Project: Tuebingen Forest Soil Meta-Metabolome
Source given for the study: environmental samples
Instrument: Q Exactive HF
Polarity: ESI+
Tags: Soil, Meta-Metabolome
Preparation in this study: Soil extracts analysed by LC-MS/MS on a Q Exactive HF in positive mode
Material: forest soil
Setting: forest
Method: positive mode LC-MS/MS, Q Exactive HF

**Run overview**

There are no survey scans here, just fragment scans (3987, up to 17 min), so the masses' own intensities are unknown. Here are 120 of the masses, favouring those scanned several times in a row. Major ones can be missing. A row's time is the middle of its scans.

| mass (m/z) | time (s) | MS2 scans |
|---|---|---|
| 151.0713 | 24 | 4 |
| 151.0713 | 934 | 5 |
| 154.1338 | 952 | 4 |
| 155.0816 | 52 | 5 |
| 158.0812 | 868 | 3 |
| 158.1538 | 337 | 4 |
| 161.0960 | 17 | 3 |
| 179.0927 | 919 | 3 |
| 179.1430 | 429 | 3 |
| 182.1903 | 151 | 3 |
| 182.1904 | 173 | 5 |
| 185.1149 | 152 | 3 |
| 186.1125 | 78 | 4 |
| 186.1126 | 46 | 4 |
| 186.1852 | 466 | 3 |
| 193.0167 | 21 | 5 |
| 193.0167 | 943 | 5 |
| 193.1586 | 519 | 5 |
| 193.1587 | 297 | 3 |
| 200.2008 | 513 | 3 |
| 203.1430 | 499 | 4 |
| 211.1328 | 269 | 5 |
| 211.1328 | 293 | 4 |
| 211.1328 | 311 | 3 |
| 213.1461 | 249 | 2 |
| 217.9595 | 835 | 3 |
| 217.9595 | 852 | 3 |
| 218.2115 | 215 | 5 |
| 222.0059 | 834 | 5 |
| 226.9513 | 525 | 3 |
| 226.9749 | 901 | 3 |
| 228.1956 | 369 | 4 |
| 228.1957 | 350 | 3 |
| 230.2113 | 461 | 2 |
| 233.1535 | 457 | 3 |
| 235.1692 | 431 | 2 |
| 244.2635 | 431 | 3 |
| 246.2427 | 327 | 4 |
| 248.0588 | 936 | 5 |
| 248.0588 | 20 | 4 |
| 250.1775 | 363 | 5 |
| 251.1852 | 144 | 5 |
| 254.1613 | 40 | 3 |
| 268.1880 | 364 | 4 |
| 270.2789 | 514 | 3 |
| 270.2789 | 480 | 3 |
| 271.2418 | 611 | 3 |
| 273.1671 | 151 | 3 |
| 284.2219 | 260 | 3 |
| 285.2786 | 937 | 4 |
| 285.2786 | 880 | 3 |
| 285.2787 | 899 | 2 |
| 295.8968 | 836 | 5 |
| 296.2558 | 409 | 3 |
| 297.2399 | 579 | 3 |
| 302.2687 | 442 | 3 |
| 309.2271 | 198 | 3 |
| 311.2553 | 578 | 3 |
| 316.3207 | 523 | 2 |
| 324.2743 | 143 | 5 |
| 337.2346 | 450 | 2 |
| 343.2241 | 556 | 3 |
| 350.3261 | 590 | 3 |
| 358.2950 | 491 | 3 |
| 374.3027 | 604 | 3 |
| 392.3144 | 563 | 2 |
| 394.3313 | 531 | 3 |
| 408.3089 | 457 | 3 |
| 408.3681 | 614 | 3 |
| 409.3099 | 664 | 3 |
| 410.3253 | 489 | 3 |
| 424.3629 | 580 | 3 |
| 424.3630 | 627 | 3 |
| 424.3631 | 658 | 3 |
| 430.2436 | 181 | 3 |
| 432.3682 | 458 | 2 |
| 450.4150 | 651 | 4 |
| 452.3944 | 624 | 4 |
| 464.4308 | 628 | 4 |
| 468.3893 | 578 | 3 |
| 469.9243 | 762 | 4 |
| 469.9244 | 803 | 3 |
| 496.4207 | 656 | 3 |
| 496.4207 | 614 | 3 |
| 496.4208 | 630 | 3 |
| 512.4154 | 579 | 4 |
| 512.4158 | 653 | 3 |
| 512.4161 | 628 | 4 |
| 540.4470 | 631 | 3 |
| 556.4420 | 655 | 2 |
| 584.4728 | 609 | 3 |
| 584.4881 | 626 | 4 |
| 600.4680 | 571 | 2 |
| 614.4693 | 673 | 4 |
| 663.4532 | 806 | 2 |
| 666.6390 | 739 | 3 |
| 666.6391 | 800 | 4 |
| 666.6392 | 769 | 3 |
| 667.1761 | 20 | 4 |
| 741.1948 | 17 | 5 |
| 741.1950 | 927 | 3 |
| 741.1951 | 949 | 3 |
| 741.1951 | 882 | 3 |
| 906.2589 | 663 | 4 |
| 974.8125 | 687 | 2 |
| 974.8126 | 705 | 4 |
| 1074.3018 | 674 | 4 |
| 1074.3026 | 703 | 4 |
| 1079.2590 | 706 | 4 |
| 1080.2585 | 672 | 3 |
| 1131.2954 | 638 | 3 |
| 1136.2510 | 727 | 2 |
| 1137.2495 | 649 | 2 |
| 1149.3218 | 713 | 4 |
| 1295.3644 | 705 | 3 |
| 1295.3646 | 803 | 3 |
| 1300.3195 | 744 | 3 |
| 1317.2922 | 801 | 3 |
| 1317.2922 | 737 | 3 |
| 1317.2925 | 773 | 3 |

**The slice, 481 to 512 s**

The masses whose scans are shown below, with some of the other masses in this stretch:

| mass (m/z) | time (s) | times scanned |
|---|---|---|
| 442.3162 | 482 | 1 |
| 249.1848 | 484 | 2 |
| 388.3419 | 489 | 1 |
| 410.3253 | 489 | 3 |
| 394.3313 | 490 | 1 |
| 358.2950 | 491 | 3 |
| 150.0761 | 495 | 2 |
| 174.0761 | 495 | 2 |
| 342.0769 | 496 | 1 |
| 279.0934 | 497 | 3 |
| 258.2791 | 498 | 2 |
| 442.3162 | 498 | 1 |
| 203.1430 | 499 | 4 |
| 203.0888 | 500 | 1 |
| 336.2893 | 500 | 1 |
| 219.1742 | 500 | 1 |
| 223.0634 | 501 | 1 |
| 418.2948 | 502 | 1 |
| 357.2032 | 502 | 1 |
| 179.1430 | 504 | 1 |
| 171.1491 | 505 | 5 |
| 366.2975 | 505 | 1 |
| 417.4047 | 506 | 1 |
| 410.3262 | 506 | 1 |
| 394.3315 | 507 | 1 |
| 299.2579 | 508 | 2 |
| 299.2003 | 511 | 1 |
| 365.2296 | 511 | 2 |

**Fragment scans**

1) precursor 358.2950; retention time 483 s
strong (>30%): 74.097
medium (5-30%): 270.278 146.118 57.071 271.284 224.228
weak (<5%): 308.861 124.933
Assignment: The ion is C20H40NO4+. (p = 0.94).
Peaks: 57.071 = C4H9+; 74.097 = C4H12N+; 146.118 = C7H16NO2+

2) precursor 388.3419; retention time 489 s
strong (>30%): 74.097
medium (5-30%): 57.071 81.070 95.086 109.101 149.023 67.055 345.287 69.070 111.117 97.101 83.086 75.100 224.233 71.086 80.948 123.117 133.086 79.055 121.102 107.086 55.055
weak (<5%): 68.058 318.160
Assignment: The ion is C22H46NO4+. (p = 1.00).
Peaks: 55.055 = C4H7+; 57.071 = C4H9+; 67.055 = C5H7+; 69.070 = C5H9+; 71.086 = C5H11+; 79.055 = C6H7+; 81.070 = C6H9+; 83.086 = C6H11+; 95.086 = C7H11+; 97.101 = C7H13+; 107.086 = C8H11+; 109.101 = C8H13+; 111.117 = C8H15+; 121.102 = C9H13+; 123.117 = C9H15+

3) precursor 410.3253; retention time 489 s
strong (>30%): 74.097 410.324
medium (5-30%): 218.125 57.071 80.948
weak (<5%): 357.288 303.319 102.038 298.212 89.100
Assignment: The ion is C22H45NNaO4+. This ion alone may not settle the call. (p = 0.91).
Peaks: 57.071 = C4H9+; 74.097 = C4H12N+; 410.324 = C22H45NNaO4+ (precursor)

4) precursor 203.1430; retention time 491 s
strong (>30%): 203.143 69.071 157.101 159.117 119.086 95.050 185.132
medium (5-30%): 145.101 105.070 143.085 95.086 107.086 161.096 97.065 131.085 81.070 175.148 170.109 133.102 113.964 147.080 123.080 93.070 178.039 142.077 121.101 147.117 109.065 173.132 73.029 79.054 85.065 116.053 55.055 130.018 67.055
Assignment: The ion is C14H19O+. (p = 1.00).
Peaks: 55.055 = C4H7+ (loss of C10H12O); 67.055 = C5H7+ (loss of C9H12O); 69.071 = C5H9+ (loss of C9H10O); 79.054 = C6H7+ (loss of C8H12O); 81.070 = C6H9+ (loss of C8H10O); 85.065 = C5H9O+ (loss of C9H10); 93.070 = C7H9+ (loss of C7H10O); 95.050 = C6H7O+ (loss of C8H12); 95.086 = C7H11+ (loss of C7H8O); 97.065 = C6H9O+ (loss of C8H10); 105.070 = C8H9+ (loss of C6H10O); 107.086 = C8H11+ (loss of C6H8O); 109.065 = C7H9O+ (loss of C7H10); 119.086 = C9H11+ (loss of C5H8O); 121.101 = C9H13+ (loss of C5H6O); 123.080 = C8H11O+ (loss of C6H8); 131.085 = C10H11+ (loss of C4H8O); 133.102 = C10H13+ (loss of C4H6O); 142.077 = C11H10+•; 143.085 = C11H11+ (loss of C3H8O); 145.101 = C11H13+ (loss of C3H6O); 147.080 = C10H11O+ (loss of C4H8); 147.117 = C11H15+ (loss of C3H4O); 157.101 = C12H13+ (loss of C2H6O); 159.117 = C12H15+ (loss of C2H4O); 161.096 = C11H13O+ (loss of C3H6); 170.109 = C13H14+•; 173.132 = C13H17+ (loss of CH2O); 185.132 = C14H17+ (loss of H2O); 203.143 = C14H19O+ (precursor)

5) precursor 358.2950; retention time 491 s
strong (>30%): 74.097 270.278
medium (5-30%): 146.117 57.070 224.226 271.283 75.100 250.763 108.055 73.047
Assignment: The ion is C20H40NO4+. This ion alone may not settle the call. (p = 0.90).
Peaks: 57.070 = C4H9+

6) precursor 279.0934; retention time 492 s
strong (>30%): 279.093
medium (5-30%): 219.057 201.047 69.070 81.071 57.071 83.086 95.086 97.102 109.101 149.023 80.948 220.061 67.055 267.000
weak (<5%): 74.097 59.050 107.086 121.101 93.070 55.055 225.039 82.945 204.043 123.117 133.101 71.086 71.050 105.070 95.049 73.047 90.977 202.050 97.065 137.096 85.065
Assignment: The ion is C18H16OP+. A better scan would help confirm this.

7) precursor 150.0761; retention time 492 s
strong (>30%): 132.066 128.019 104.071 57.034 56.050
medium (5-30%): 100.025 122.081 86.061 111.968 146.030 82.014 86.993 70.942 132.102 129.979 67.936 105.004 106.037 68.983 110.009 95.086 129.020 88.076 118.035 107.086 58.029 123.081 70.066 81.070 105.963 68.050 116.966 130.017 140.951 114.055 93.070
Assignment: Ion C5H12NO4+, likely [M+H]+ of C5H11NO4; structure open. (p = 0.93).
Peaks: 56.050 = C3H6N+ (loss of C2H6O4); 57.034 = C3H5O+ (loss of C2H7NO3); 58.029 = C2H4NO+ (loss of C3H8O3); 68.050 = C4H6N+; 70.066 = C4H8N+ (loss of CH4O4); 86.061 = C4H8NO+ (loss of CH2O2 + H2O); 88.076 = C4H10NO+ (loss of CH2O3); 104.071 = C4H10NO2+ (loss of CH2O2); 114.055 = C5H8NO2+ (loss of 2 H2O); 122.081 = C4H12NO3+ (loss of CO); 132.066 = C5H10NO3+ (loss of H2O)

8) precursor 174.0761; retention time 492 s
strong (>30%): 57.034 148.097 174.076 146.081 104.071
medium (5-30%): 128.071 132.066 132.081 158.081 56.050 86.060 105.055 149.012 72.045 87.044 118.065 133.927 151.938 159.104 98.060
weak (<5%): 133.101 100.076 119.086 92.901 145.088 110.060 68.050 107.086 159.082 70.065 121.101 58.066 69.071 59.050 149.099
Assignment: The ion is C7H12NO4+. (p = 0.98).
Peaks: 56.050 = C3H6N+ (loss of C4H6O4); 57.034 = C3H5O+ (loss of C4H7NO3); 72.045 = C3H6NO+ (loss of C4H6O3); 86.060 = C4H8NO+ (loss of C3H4O3); 87.044 = C4H7O2+ (loss of C3H5NO2); 98.060 = C5H8NO+ (loss of C2H4O3); 100.076 = C5H10NO+ (loss of C2H2O3); 104.071 = C4H10NO2+ (loss of C3H2O2); 105.055 = C4H9O3+ (loss of C3H3NO); 110.060 = C6H8NO+ (loss of CH2O2 + H2O); 128.071 = C6H10NO2+ (loss of CH2O2); 132.066 = C5H10NO3+ (loss of C2H2O); 146.081 = C6H12NO3+ (loss of CO); 174.076 = C7H12NO4+ (precursor)

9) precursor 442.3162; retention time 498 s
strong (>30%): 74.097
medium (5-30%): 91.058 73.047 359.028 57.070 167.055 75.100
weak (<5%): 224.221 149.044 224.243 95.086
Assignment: Tentative composition C24H44NO6+. This ion alone may not settle the call. (p = 0.82).
Peaks: 57.070 = C4H9+; 74.097 = C4H12N+; 167.055 = C5H11O6+

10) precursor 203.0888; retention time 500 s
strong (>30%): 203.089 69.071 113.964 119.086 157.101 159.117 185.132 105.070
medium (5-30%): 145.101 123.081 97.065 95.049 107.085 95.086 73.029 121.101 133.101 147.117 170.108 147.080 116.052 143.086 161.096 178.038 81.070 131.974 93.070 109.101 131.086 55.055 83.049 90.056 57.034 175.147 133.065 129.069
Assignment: Small ions: 157.101 C12H13+, 143.086 C11H11+, 131.086 C10H11+, 119.086 C9H11+, 105.070 C8H9+, 93.070 C7H9+.

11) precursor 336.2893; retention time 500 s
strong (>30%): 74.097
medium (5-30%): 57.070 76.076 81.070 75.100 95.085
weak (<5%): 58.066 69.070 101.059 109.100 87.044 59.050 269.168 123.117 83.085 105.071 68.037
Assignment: The ion is C21H38NO2+. (p = 1.00).
Peaks: 57.070 = C4H9+; 59.050 = C3H7O+; 69.070 = C5H9+; 81.070 = C6H9+; 87.044 = C4H7O2+; 95.085 = C7H11+; 101.059 = C5H9O2+

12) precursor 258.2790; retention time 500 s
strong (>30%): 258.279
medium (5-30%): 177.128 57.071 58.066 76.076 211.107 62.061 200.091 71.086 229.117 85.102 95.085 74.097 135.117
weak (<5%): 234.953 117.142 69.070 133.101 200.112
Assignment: Tentative composition C16H36NO+. (p = 0.81).
Peaks: 57.071 = C4H9+; 58.066 = C3H8N+; 62.061 = C2H8NO+ (loss of C14H28); 69.070 = C5H9+; 71.086 = C5H11+ (loss of C11H25NO); 74.097 = C4H12N+ (loss of C12H24O); 76.076 = C3H10NO+ (loss of C13H26); 85.102 = C6H13+ (loss of C10H23NO); 95.085 = C7H11+; 258.279 = C16H36NO+ (precursor)

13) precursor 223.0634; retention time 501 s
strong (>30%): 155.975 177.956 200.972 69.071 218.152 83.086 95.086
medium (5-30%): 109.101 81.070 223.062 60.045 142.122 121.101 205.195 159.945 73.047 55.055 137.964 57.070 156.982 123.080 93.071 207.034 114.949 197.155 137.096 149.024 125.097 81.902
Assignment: Small ions: 95.086 C7H11+, 83.086 C6H11+, 81.070 C6H9+, 57.070 C4H9+.

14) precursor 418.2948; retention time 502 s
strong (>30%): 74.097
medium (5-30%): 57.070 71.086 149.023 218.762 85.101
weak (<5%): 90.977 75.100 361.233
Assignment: The ion is C25H40NO4+. (p = 0.98).
Peaks: 57.070 = C4H9+; 71.086 = C5H11+; 74.097 = C4H12N+; 85.101 = C6H13+; 149.023 = C8H5O3+

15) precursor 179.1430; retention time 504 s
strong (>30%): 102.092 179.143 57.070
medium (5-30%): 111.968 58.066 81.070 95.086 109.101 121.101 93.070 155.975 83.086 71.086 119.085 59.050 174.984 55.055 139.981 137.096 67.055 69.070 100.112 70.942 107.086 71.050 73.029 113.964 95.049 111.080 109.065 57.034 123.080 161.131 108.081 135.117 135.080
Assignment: Ion C12H19O+, likely [M+H]+ of C12H18O; structure open. (p = 0.83).
Peaks: 55.055 = C4H7+ (loss of C8H12O); 57.034 = C3H5O+ (loss of C9H14); 57.070 = C4H9+ (loss of C8H10O); 59.050 = C3H7O+ (loss of C9H12); 67.055 = C5H7+ (loss of C7H12O); 69.070 = C5H9+ (loss of C7H10O); 71.050 = C4H7O+ (loss of C8H12); 71.086 = C5H11+ (loss of C7H8O); 81.070 = C6H9+ (loss of C6H10O); 83.086 = C6H11+ (loss of C6H8O); 93.070 = C7H9+ (loss of C5H10O); 95.049 = C6H7O+ (loss of C6H12); 95.086 = C7H11+ (loss of C5H8O); 107.086 = C8H11+ (loss of C4H8O); 109.065 = C7H9O+ (loss of C5H10); 109.101 = C8H13+ (loss of C4H6O); 111.080 = C7H11O+ (loss of C5H8); 119.085 = C9H11+ (loss of C3H8O); 121.101 = C9H13+ (loss of C3H6O); 123.080 = C8H11O+ (loss of C4H8); 135.080 = C9H11O+ (loss of C3H8); 135.117 = C10H15+ (loss of C2H4O); 137.096 = C9H13O+ (loss of C3H6); 179.143 = C12H19O+ (precursor)

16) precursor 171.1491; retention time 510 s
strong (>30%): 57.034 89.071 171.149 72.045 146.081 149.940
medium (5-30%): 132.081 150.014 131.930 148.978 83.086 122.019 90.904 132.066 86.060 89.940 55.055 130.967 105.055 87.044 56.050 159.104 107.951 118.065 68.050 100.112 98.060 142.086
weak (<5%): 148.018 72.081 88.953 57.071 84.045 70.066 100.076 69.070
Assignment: Ion C9H19N2O+, likely [M+H]+ of C9H18N2O; structure open. (p = 0.81).
Peaks: 55.055 = C4H7+ (loss of C5H12N2O); 56.050 = C3H6N+ (loss of C6H13NO); 57.034 = C3H5O+ (loss of C6H14N2); 57.071 = C4H9+ (loss of C5H10N2O); 68.050 = C4H6N+ (loss of C5H13NO); 69.070 = C5H9+ (loss of C4H10N2O); 70.066 = C4H8N+ (loss of C5H11NO); 72.045 = C3H6NO+ (loss of C6H13N); 72.081 = C4H10N+ (loss of C5H9NO); 83.086 = C6H11+ (loss of C3H8N2O); 84.045 = C4H6NO+ (loss of C5H13N); 86.060 = C4H8NO+ (loss of C5H11N); 89.071 = C3H9N2O+ (loss of C6H10); 98.060 = C5H8NO+ (loss of C4H11N); 100.076 = C5H10NO+ (loss of C4H9N); 100.112 = C6H14N+ (loss of C3H5NO); 171.149 = C9H19N2O+ (precursor)

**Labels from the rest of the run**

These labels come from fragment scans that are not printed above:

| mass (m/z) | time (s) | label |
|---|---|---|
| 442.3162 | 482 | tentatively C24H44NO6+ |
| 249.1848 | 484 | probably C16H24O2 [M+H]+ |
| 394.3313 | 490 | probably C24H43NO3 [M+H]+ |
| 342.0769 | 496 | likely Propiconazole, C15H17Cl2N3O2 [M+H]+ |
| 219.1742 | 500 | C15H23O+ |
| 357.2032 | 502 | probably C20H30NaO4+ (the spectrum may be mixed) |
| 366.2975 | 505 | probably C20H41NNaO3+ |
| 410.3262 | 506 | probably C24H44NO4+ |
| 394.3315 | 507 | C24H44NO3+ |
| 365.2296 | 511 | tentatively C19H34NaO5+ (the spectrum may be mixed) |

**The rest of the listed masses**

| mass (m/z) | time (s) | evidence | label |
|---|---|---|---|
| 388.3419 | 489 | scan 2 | C22H46NO4+ |
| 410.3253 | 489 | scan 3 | probably C22H45NNaO4+ |
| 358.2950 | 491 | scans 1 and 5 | C20H40NO4+ |
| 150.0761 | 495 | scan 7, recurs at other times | probably C5H11NO4 [M+H]+ (perhaps background, or a peak's tail) |
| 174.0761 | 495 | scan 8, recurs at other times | C7H12NO4+ (perhaps background, or a peak's tail) |
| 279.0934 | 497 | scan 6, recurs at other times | probably C18H16OP+ (perhaps background, or a peak's tail) |
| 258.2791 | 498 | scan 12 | tentatively C16H36NO+ |
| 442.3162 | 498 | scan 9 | tentatively C24H44NO6+ |
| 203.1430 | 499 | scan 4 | C14H19O+ |
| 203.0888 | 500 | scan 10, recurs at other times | unlabelled (perhaps background, or a peak's tail) |
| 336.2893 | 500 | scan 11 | C21H38NO2+ |
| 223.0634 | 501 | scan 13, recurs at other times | unlabelled (perhaps background, or a peak's tail) |
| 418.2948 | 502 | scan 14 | C25H40NO4+ |
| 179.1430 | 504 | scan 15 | probably C12H18O [M+H]+ |
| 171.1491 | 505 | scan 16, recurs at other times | probably C9H18N2O [M+H]+ (perhaps background, or a peak's tail) |
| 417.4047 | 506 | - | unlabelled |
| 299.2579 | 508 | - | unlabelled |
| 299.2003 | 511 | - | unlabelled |